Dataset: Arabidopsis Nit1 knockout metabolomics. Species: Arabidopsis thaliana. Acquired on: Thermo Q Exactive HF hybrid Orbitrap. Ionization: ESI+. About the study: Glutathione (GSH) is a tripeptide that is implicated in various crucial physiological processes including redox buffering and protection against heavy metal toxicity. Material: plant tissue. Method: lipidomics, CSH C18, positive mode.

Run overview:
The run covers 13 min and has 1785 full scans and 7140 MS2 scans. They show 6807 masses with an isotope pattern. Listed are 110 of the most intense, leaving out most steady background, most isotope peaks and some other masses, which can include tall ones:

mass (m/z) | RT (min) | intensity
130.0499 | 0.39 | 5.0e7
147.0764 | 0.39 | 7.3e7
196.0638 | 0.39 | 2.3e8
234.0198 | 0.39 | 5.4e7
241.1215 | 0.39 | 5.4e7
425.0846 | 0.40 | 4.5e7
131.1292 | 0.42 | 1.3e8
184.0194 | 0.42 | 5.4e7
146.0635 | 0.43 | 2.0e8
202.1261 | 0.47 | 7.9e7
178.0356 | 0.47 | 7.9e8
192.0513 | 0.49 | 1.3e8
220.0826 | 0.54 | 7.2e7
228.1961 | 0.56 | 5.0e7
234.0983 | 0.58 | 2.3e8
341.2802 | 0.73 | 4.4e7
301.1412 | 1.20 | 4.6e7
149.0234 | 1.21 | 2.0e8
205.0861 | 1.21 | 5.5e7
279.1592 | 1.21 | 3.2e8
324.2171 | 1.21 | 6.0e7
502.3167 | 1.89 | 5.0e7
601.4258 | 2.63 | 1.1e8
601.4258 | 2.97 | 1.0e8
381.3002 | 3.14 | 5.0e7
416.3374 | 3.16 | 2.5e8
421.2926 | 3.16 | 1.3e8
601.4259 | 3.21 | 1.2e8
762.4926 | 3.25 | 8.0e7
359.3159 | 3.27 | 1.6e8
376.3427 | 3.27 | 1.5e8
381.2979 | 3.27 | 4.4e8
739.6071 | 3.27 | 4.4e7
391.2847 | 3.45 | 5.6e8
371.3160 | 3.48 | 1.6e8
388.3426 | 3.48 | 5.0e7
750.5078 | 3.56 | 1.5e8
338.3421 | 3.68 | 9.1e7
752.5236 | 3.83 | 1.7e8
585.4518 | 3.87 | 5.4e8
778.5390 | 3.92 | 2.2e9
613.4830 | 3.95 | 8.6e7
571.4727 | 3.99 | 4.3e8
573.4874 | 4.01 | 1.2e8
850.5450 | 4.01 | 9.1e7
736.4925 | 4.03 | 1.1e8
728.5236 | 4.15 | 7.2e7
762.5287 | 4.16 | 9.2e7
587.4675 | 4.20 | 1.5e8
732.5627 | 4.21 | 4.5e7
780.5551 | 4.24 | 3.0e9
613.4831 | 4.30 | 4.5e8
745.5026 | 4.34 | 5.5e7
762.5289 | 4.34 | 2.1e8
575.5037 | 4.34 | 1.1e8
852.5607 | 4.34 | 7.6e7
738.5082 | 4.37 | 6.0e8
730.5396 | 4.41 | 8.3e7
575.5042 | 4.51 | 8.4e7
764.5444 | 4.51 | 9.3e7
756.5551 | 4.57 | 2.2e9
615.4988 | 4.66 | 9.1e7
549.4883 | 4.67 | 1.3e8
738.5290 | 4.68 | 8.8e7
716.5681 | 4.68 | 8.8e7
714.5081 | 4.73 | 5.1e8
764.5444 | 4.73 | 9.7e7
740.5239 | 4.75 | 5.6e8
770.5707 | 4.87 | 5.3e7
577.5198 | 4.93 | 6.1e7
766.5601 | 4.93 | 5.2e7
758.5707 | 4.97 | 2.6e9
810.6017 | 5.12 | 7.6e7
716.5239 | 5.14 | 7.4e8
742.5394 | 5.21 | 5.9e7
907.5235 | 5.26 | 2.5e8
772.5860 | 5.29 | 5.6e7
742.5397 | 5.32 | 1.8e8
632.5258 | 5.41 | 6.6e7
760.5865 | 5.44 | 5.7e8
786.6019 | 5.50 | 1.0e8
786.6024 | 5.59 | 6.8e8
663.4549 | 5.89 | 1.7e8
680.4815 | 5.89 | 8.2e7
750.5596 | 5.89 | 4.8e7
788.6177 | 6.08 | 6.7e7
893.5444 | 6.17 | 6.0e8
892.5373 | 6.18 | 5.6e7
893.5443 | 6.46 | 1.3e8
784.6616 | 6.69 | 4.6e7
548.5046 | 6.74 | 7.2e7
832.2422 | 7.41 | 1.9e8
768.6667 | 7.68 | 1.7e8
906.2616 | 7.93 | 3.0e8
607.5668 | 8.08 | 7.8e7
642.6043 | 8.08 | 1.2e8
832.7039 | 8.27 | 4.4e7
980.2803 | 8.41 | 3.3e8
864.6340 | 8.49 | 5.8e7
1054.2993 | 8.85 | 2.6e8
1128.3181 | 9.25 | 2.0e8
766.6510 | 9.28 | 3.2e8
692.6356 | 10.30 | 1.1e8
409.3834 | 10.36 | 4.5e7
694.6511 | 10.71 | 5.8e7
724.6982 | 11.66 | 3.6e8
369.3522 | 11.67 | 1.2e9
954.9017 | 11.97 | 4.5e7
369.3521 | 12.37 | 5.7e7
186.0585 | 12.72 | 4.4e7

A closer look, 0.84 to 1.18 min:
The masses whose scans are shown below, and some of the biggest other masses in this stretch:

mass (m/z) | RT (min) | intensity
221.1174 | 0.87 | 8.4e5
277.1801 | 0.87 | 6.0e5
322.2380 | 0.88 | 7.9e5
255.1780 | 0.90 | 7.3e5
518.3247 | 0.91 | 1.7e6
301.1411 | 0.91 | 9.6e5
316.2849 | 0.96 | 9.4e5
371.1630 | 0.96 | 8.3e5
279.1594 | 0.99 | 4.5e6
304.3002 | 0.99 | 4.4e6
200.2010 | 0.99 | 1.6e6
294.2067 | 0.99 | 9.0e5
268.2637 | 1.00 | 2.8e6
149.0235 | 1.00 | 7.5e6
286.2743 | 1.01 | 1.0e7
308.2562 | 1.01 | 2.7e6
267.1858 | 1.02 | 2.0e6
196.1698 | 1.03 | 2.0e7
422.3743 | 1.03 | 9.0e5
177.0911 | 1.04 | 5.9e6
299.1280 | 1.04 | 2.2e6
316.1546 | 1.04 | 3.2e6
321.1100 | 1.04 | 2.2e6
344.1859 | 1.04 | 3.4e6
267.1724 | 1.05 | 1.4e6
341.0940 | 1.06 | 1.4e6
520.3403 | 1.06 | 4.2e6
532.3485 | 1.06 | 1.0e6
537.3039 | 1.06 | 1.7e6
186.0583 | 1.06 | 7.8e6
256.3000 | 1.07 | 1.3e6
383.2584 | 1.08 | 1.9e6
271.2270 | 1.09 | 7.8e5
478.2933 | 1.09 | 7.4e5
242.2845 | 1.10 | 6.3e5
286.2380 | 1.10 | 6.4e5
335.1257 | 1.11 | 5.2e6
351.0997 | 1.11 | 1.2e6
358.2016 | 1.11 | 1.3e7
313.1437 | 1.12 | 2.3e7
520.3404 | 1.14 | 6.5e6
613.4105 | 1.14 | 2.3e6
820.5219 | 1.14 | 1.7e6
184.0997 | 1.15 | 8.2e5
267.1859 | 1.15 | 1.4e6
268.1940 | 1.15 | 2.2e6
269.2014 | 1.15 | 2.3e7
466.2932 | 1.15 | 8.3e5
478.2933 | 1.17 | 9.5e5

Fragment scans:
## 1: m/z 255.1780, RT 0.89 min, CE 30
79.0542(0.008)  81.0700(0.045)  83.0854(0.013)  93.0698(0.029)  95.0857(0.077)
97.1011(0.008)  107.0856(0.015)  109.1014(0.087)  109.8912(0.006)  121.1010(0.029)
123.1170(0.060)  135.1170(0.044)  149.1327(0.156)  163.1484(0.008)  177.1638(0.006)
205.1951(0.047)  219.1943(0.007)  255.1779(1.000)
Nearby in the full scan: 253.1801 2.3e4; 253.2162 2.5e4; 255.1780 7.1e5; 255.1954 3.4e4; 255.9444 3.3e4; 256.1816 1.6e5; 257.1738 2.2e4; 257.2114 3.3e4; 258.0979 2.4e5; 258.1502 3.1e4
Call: Ion formula probably C15H27OS+. Confidence 0.76.
Assigned peaks:
- 255.1779 = C15H27OS+ (precursor)
- 205.1951 = C15H25+ (H2OS lost)
- 177.1638 = C13H21+ (C2H6OS lost)
- 163.1484 = C12H19+ (C3H8OS lost)
- 149.1327 = C11H17+
- 135.1170 = C10H15+
- 123.1170 = C9H15+
- 121.1010 = C9H13+
- 109.1014 = C8H13+
- 107.0856 = C8H11+
- 97.1011 = C7H13+
- 95.0857 = C7H11+
- 93.0698 = C7H9+
- 83.0854 = C6H11+
- 81.0700 = C6H9+
- 79.0542 = C6H7+

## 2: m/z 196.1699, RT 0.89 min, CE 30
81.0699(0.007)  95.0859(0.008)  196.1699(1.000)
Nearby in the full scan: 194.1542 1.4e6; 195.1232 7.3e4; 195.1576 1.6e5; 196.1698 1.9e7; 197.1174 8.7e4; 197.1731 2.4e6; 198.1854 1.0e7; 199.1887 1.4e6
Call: Composition C12H22NO+; not identified further. Confidence 1.00.
Assigned peaks:
- 196.1699 = C12H22NO+ (precursor)
- 95.0859 = C7H11+
- 81.0699 = C6H9+

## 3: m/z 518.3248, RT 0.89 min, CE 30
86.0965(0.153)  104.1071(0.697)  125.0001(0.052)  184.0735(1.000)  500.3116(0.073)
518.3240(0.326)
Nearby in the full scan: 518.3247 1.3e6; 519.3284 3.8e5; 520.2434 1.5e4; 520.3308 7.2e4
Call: lysophosphatidylcholine; LPC 18:3; C26H48NO7P; [M+H]+.
Assigned peaks:
- 518.3240 = C26H49NO7P+ (precursor)
- 184.0735 = C5H15NO4P+
- 125.0001 = C2H6O4P+
- 104.1071 = C5H14NO+
- 86.0965 = C5H12N+

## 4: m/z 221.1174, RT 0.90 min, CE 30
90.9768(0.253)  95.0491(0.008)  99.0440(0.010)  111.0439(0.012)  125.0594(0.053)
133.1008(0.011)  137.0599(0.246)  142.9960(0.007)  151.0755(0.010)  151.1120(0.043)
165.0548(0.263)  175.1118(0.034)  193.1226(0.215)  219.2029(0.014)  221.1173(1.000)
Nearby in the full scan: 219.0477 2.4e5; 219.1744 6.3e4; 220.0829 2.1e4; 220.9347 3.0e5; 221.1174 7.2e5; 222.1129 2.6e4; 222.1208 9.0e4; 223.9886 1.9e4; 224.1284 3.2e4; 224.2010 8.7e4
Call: C13H17O3+; most likely C13H16O3 as [M+H]+. No structure assigned. Confidence 0.92.
Assigned peaks:
- 221.1173 = C13H17O3+ (precursor)
- 193.1226 = C12H17O2+ (CO lost)
- 175.1118 = C12H15O+ (CH2O2 lost)
- 165.0548 = C9H9O3+ (C4H8 lost)
- 151.1120 = C10H15O+ (C3H2O2 lost)
- 137.0599 = C8H9O2+ (C5H8O lost)
- 133.1008 = C10H13+ (C3H4O3 lost)
- 125.0594 = C7H9O2+ (C6H8O lost)
- 111.0439 = C6H7O2+
Structure candidates for C13H16O3 [M+H]+, most likely first:
- 8-methoxy-2,2-dimethyl-3,4-dihydrochromene-6-carbaldehyde, COc1cc(C=O)cc2c1OC(C)(C)CC2, p=20%
- 7-methoxy-2,2-dimethyl-3,4-dihydrochromene-6-carbaldehyde, COc1cc2c(cc1C=O)CCC(C)(C)O2, p=4%
- 2-hydroxy-4-methoxy-5-(2-methylbut-3-en-2-yl)benzaldehyde, C=CC(C)(C)c1cc(C=O)c(O)cc1OC, p=3%
- not listed, p=73%

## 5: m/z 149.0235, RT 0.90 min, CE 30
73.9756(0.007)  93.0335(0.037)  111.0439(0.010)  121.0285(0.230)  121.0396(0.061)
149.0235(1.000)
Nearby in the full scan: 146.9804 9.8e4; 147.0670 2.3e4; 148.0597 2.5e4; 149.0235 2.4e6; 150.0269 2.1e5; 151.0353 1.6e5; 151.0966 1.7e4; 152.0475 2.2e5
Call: Composition C8H5O3+; not identified further. Confidence 1.00.
Assigned peaks:
- 149.0235 = C8H5O3+ (precursor)
- 121.0285 = C7H5O2+ (CO lost)
- 93.0335 = C6H5O+ (C2O2 lost)

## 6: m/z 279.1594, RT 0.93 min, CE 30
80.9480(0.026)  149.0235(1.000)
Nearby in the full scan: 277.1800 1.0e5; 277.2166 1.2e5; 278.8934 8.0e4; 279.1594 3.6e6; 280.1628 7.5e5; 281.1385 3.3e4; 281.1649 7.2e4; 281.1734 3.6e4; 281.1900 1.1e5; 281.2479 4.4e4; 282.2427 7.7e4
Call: [M+H]+ of C16H22O4; a weak lead is Dibutyl phthalate, CCCCOC(=O)c1ccccc1C(=O)OCCCC or something close to it. Confidence 0.52. Likely class: Benzene and substituted derivatives.
Assigned peaks:
- 149.0235 = C8H5O3+
Structure candidates for C16H22O4 [M+H]+, most likely first:
- Dibutyl phthalate, CCCCOC(=O)c1ccccc1C(=O)OCCCC, p=48%
- not listed, p=52%

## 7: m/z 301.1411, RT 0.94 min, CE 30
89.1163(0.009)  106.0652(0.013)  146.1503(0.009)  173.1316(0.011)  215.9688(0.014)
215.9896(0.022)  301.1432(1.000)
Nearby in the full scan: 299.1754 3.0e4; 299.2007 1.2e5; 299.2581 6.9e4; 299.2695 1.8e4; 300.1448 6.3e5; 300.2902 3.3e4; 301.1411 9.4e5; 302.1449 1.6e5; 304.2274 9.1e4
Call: Ion formula probably C16H22NaO4+. A better scan would help confirm this.

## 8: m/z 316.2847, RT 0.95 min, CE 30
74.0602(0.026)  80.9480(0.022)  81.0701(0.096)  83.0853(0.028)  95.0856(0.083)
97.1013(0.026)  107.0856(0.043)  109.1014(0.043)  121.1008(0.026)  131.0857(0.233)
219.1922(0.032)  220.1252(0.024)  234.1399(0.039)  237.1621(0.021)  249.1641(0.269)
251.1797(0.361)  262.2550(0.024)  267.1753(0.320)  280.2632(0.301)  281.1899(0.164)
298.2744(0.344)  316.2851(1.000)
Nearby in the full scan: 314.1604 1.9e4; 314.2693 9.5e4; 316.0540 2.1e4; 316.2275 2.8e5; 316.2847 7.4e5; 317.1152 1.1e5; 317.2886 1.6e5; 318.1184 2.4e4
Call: C18H38NO3+; most likely C18H37NO3 as [M+H]+. No structure assigned.

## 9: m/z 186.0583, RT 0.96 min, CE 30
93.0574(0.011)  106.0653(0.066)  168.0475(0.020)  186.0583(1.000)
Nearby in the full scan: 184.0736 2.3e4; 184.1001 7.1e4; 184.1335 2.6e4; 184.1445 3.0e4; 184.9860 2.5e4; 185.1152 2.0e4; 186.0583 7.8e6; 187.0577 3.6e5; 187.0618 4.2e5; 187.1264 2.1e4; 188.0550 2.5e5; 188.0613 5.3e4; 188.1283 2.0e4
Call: Ion formula probably C8H12NO2S+. This spectrum alone may not be enough to confirm it. Confidence 0.79.
Assigned peaks:
- 186.0583 = C8H12NO2S+ (precursor)
- 168.0475 = C8H10NOS+ (H2O lost)
- 106.0653 = C7H8N+ (CH4O2S lost)
- 93.0574 = C6H7N+•

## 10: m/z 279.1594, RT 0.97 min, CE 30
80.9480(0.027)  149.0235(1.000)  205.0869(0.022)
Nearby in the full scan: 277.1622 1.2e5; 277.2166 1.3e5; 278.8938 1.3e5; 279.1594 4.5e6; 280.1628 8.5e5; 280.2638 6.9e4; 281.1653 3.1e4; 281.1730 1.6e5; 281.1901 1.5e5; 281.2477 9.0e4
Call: [M+H]+ of C16H22O4; a weak lead is Dibutyl phthalate, CCCCOC(=O)c1ccccc1C(=O)OCCCC or something close to it. Confidence 0.52.
Assigned peaks:
- 149.0235 = C8H5O3+
Structure candidates for C16H22O4 [M+H]+, most likely first:
- Dibutyl phthalate, CCCCOC(=O)c1ccccc1C(=O)OCCCC, p=41%
- Octyl hydrogen phthalate, CCCCCCCCOC(=O)c1ccccc1C(=O)O, p=4%
- Diisobutyl phthalate, CC(C)COC(=O)c1ccccc1C(=O)OCC(C)C, p=3%
- not listed, p=52%

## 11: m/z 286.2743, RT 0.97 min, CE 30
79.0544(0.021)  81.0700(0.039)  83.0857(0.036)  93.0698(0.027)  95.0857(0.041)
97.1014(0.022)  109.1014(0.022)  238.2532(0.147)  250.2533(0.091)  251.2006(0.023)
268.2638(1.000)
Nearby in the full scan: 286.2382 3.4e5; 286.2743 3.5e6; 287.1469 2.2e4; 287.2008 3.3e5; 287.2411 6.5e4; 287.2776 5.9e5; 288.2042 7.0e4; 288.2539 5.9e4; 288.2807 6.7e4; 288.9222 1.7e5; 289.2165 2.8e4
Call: C17H36NO2+; most likely C17H35NO2 as [M+H]+. No structure assigned. Confidence 1.00.
Assigned peaks:
- 268.2638 = C17H34NO+ (H2O lost)
- 250.2533 = C17H32N+ (2 H2O lost)
- 238.2532 = C16H32N+ (CH4O2 lost)
- 95.0857 = C7H11+

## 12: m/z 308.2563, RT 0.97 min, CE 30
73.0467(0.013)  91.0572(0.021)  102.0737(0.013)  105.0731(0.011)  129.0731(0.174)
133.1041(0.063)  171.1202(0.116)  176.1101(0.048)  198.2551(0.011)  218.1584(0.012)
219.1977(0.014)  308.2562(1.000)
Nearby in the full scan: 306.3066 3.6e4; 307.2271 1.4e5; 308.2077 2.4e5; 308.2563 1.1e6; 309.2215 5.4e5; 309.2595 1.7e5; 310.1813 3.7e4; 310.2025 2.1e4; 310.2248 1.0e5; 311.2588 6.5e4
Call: Elutes with scan 11, and the two masses fit one molecule, C17H35NO2, as [M+H]+ there and [M+Na]+ here. The ion is then C17H35NNaO2+.

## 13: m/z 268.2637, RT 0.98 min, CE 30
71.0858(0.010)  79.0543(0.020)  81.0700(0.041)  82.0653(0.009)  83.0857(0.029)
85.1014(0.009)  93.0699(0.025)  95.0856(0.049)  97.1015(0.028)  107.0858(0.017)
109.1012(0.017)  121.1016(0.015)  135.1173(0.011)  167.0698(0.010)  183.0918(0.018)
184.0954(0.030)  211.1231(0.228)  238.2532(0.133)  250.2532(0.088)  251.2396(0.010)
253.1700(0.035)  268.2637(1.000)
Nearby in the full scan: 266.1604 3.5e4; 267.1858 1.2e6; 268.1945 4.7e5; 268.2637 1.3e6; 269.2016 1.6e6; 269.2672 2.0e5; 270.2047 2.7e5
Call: Appears at about the same time as scan 11, and together they fit one molecule, C17H35NO2, as [M+H]+ there and [M+H-H2O]+ here. So this ion is probably C17H34NO+.
Assigned peaks:
- 268.2637 = C17H34NO+ (precursor)
- 250.2532 = C17H32N+ (H2O lost)
- 238.2532 = C16H32N+ (CH2O lost)
- 135.1173 = C10H15+
- 121.1016 = C9H13+
- 109.1012 = C8H13+
- 107.0858 = C8H11+
- 97.1015 = C7H13+
- 95.0856 = C7H11+
- 93.0699 = C7H9+
- 85.1014 = C6H13+
- 83.0857 = C6H11+
- 82.0653 = C5H8N+
- 81.0700 = C6H9+
- 79.0543 = C6H7+
- 71.0858 = C5H11+

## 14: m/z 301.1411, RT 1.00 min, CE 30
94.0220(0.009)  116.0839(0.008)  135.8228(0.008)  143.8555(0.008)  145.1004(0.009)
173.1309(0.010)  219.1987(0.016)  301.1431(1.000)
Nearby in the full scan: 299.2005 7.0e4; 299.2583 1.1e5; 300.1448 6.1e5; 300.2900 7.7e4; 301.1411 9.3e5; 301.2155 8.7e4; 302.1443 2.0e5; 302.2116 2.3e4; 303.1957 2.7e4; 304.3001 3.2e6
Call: Ion formula probably C16H22NaO4+. A better scan would help confirm this.

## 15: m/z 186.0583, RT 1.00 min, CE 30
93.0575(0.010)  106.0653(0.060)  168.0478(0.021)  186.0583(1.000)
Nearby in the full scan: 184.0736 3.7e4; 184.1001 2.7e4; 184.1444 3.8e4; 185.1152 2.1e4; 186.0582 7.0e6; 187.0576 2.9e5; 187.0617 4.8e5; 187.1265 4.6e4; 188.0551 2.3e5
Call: Ion formula probably C8H12NO2S+. This spectrum alone may not be enough to confirm it. Confidence 0.76.
Assigned peaks:
- 186.0583 = C8H12NO2S+ (precursor)
- 168.0478 = C8H10NOS+ (H2O lost)
- 106.0653 = C7H8N+ (CH4O2S lost)
- 93.0575 = C6H7N+•

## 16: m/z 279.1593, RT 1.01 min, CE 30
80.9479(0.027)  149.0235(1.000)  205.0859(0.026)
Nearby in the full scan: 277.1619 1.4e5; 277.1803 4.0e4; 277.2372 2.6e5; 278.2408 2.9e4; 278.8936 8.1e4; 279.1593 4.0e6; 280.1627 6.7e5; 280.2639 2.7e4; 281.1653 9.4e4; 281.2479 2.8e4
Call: [M+H]+ of C16H22O4; a weak lead is Dibutyl phthalate, CCCCOC(=O)c1ccccc1C(=O)OCCCC or something close to it. Confidence 0.58. Likely class: Benzene and substituted derivatives.
Assigned peaks:
- 149.0235 = C8H5O3+
Structure candidates for C16H22O4 [M+H]+, most likely first:
- Dibutyl phthalate, CCCCOC(=O)c1ccccc1C(=O)OCCCC, p=47%
- Diisobutyl phthalate, CC(C)COC(=O)c1ccccc1C(=O)OCC(C)C, p=5%
- Octyl hydrogen phthalate, CCCCCCCCOC(=O)c1ccccc1C(=O)O, p=4%
- Butyl isobutyl phthalate, CCCCOC(=O)c1ccccc1C(=O)OCC(C)C, p=3%
- not listed, p=41%

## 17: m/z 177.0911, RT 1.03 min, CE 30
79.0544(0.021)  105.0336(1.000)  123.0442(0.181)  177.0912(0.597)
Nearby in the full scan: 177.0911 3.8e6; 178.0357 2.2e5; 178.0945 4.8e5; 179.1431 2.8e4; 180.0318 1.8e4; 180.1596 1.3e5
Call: Composition C11H13O2+; not identified further. Confidence 0.99.
Assigned peaks:
- 177.0912 = C11H13O2+ (precursor)
- 123.0442 = C7H7O2+ (C4H6 lost)
- 105.0336 = C7H5O+ (C4H8O lost)

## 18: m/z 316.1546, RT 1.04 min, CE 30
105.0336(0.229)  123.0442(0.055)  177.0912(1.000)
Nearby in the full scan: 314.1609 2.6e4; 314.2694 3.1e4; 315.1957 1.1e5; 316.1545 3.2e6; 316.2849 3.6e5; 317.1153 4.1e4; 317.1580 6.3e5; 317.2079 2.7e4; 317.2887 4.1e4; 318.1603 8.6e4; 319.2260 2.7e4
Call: C18H22NO4+; most likely C18H18O4 as [M+NH4]+. No structure assigned. Confidence 0.99. Likely class: Benzene and substituted derivatives.
Assigned peaks:
- 177.0912 = C11H13O2+
- 123.0442 = C7H7O2+
- 105.0336 = C7H5O+
Structure candidates for C18H18O4 [M+NH4]+, most likely first:
- 4-benzoyloxybutyl benzoate, O=C(OCCCCOC(=O)c1ccccc1)c1ccccc1, p=18%
- 3-benzoyloxybutyl benzoate, CC(CCOC(=O)c1ccccc1)OC(=O)c1ccccc1, p=6%
- 3-benzoyloxybutan-2-yl benzoate, CC(OC(=O)c1ccccc1)C(C)OC(=O)c1ccccc1, p=5%
- not listed, p=71%

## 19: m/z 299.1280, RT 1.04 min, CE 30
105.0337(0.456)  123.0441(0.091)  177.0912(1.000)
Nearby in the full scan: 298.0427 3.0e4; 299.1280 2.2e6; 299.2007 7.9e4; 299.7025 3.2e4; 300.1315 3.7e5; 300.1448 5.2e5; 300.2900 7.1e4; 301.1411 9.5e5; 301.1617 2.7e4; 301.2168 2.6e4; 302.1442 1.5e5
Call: Elutes with scan 18, and the two masses fit one molecule, C18H18O4, as [M+NH4]+ there and [M+H]+ here. That would make the ion C18H19O4+.
Assigned peaks:
- 177.0912 = C11H13O2+
- 123.0441 = C7H7O2+
- 105.0337 = C7H5O+
Structure candidates for C18H18O4 [M+H]+, most likely first:
- 4-benzoyloxybutyl benzoate, O=C(OCCCCOC(=O)c1ccccc1)c1ccccc1, p=17%
- 3-benzoyloxybutyl benzoate, CC(CCOC(=O)c1ccccc1)OC(=O)c1ccccc1, p=8%
- not listed, p=75%

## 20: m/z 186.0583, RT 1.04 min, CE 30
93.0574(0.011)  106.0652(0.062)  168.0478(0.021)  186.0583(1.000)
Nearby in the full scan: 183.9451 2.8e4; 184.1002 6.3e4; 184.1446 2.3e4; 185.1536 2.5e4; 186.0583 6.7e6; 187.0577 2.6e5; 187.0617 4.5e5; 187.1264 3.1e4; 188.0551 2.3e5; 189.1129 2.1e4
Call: Ion formula probably C8H12NO2S+. This spectrum alone may not be enough to confirm it. Confidence 0.72.
Assigned peaks:
- 186.0583 = C8H12NO2S+ (precursor)
- 168.0478 = C8H10NOS+ (H2O lost)
- 106.0652 = C7H8N+ (CH4O2S lost)
- 93.0574 = C6H7N+•

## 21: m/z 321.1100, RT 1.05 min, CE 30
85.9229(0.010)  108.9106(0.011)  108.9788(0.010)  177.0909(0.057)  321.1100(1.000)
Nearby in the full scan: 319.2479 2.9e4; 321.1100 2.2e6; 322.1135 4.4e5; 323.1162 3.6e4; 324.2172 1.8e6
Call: Comes out with scan 18, and the two masses fit one molecule, C18H18O4, as [M+NH4]+ there and [M+Na]+ here. So this ion is probably C18H18NaO4+.
Assigned peaks:
- 321.1100 = C18H18NaO4+ (precursor)
- 177.0909 = C11H13O2+

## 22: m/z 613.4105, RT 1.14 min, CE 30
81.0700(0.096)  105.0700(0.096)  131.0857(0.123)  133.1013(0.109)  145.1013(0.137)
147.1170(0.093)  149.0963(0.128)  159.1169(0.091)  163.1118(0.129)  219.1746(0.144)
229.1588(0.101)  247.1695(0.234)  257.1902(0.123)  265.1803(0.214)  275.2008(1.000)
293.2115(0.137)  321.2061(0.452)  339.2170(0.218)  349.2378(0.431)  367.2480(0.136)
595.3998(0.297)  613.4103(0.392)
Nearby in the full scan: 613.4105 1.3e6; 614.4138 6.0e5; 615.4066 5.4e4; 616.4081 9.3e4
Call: Composition C37H57O7+; not identified further. Confidence 0.98.
Assigned peaks:
- 613.4103 = C37H57O7+ (precursor)
- 595.3998 = C37H55O6+ (H2O lost)
- 367.2480 = C21H35O5+
- 349.2378 = C21H33O4+
- 339.2170 = C19H31O5+
- 321.2061 = C19H29O4+
- 293.2115 = C18H29O3+
- 275.2008 = C18H27O2+
- 265.1803 = C16H25O3+
- 257.1902 = C18H25O+
- 247.1695 = C16H23O2+
- 229.1588 = C16H21O+
- 219.1746 = C15H23O+
- 163.1118 = C11H15O+
- 159.1169 = C12H15+
- 149.0963 = C10H13O+
- 147.1170 = C11H15+
- 145.1013 = C11H13+
- 133.1013 = C10H13+
- 131.0857 = C10H11+
- 105.0700 = C8H9+
- 81.0700 = C6H9+

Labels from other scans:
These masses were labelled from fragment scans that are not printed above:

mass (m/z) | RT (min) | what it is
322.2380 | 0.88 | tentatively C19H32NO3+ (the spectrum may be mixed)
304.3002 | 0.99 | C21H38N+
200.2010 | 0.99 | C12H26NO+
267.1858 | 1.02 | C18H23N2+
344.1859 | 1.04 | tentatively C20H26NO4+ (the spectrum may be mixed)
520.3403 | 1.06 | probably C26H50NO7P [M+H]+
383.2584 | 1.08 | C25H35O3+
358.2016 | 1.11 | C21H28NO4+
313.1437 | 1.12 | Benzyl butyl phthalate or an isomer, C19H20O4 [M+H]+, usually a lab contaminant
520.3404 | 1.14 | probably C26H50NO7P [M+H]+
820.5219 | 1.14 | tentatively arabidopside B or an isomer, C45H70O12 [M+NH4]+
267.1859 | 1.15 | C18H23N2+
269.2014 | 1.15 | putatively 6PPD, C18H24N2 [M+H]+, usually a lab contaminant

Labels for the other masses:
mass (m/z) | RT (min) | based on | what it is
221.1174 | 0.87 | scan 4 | probably C13H16O3 [M+H]+
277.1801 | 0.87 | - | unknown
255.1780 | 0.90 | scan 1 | tentatively C15H27OS+
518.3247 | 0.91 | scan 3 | LPC 18:3, C26H48NO7P [M+H]+
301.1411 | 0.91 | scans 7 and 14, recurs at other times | tentatively C16H22NaO4+ (perhaps background, or a peak's tail)
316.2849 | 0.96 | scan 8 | probably C18H37NO3 [M+H]+
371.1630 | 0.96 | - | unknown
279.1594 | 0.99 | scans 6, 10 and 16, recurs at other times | tentatively Dibutyl phthalate or an isomer, C16H22O4 [M+H]+, usually a lab contaminant (perhaps background, or a peak's tail)
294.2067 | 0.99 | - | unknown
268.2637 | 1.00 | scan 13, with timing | probably [M+H-H2O]+ of the molecule that gives 286.2743 (C17H35NO2)
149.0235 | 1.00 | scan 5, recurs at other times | C8H5O3+ (perhaps background, or a peak's tail)
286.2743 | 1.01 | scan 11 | probably C17H35NO2 [M+H]+
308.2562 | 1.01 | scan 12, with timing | probably [M+Na]+ of the molecule that gives 286.2743 (C17H35NO2)
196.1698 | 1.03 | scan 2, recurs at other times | C12H22NO+ (perhaps background, or a peak's tail)
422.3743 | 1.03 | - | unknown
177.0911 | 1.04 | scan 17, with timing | C11H13O2+, probably an in-source fragment of the molecule that gives 316.1546 (C18H18O4)
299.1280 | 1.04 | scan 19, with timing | probably [M+H]+ of the molecule that gives 316.1546 (C18H18O4)
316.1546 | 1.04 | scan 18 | probably C18H18O4 [M+NH4]+
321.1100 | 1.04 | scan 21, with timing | probably [M+Na]+ of the molecule that gives 316.1546 (C18H18O4)
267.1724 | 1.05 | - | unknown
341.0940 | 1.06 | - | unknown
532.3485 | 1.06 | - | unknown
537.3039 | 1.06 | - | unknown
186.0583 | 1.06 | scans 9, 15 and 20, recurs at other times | tentatively C8H12NO2S+ (perhaps background, or a peak's tail)
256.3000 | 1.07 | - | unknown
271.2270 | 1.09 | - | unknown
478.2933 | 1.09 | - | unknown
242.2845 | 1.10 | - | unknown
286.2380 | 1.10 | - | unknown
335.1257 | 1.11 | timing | probably [M+Na]+ of the molecule that gives 313.1437 (Benzyl butyl phthalate or an isomer), usually a lab contaminant
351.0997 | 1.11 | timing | probably [M+K]+ of the molecule that gives 313.1437 (Benzyl butyl phthalate or an isomer), usually a lab contaminant
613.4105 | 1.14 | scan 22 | C37H57O7+
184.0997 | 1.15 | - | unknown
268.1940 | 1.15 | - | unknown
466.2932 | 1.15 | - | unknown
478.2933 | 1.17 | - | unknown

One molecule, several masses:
- At 1.01 min, 3 masses probably come from one molecule, C17H35NO2: 286.2743 [M+H]+, 308.2562 [M+Na]+ and 268.2637 [M+H-H2O]+.
- At 1.04 min, 4 masses probably come from one molecule, C18H18O4: 316.1546 [M+NH4]+, 299.1280 [M+H]+, 321.1100 [M+Na]+ and 177.0911 fragment.
- At 1.12 min, 3 masses probably come from one molecule, Benzyl butyl phthalate or an isomer (C19H20O4), usually a lab contaminant: 313.1437 [M+H]+, 335.1257 [M+Na]+ and 351.0997 [M+K]+.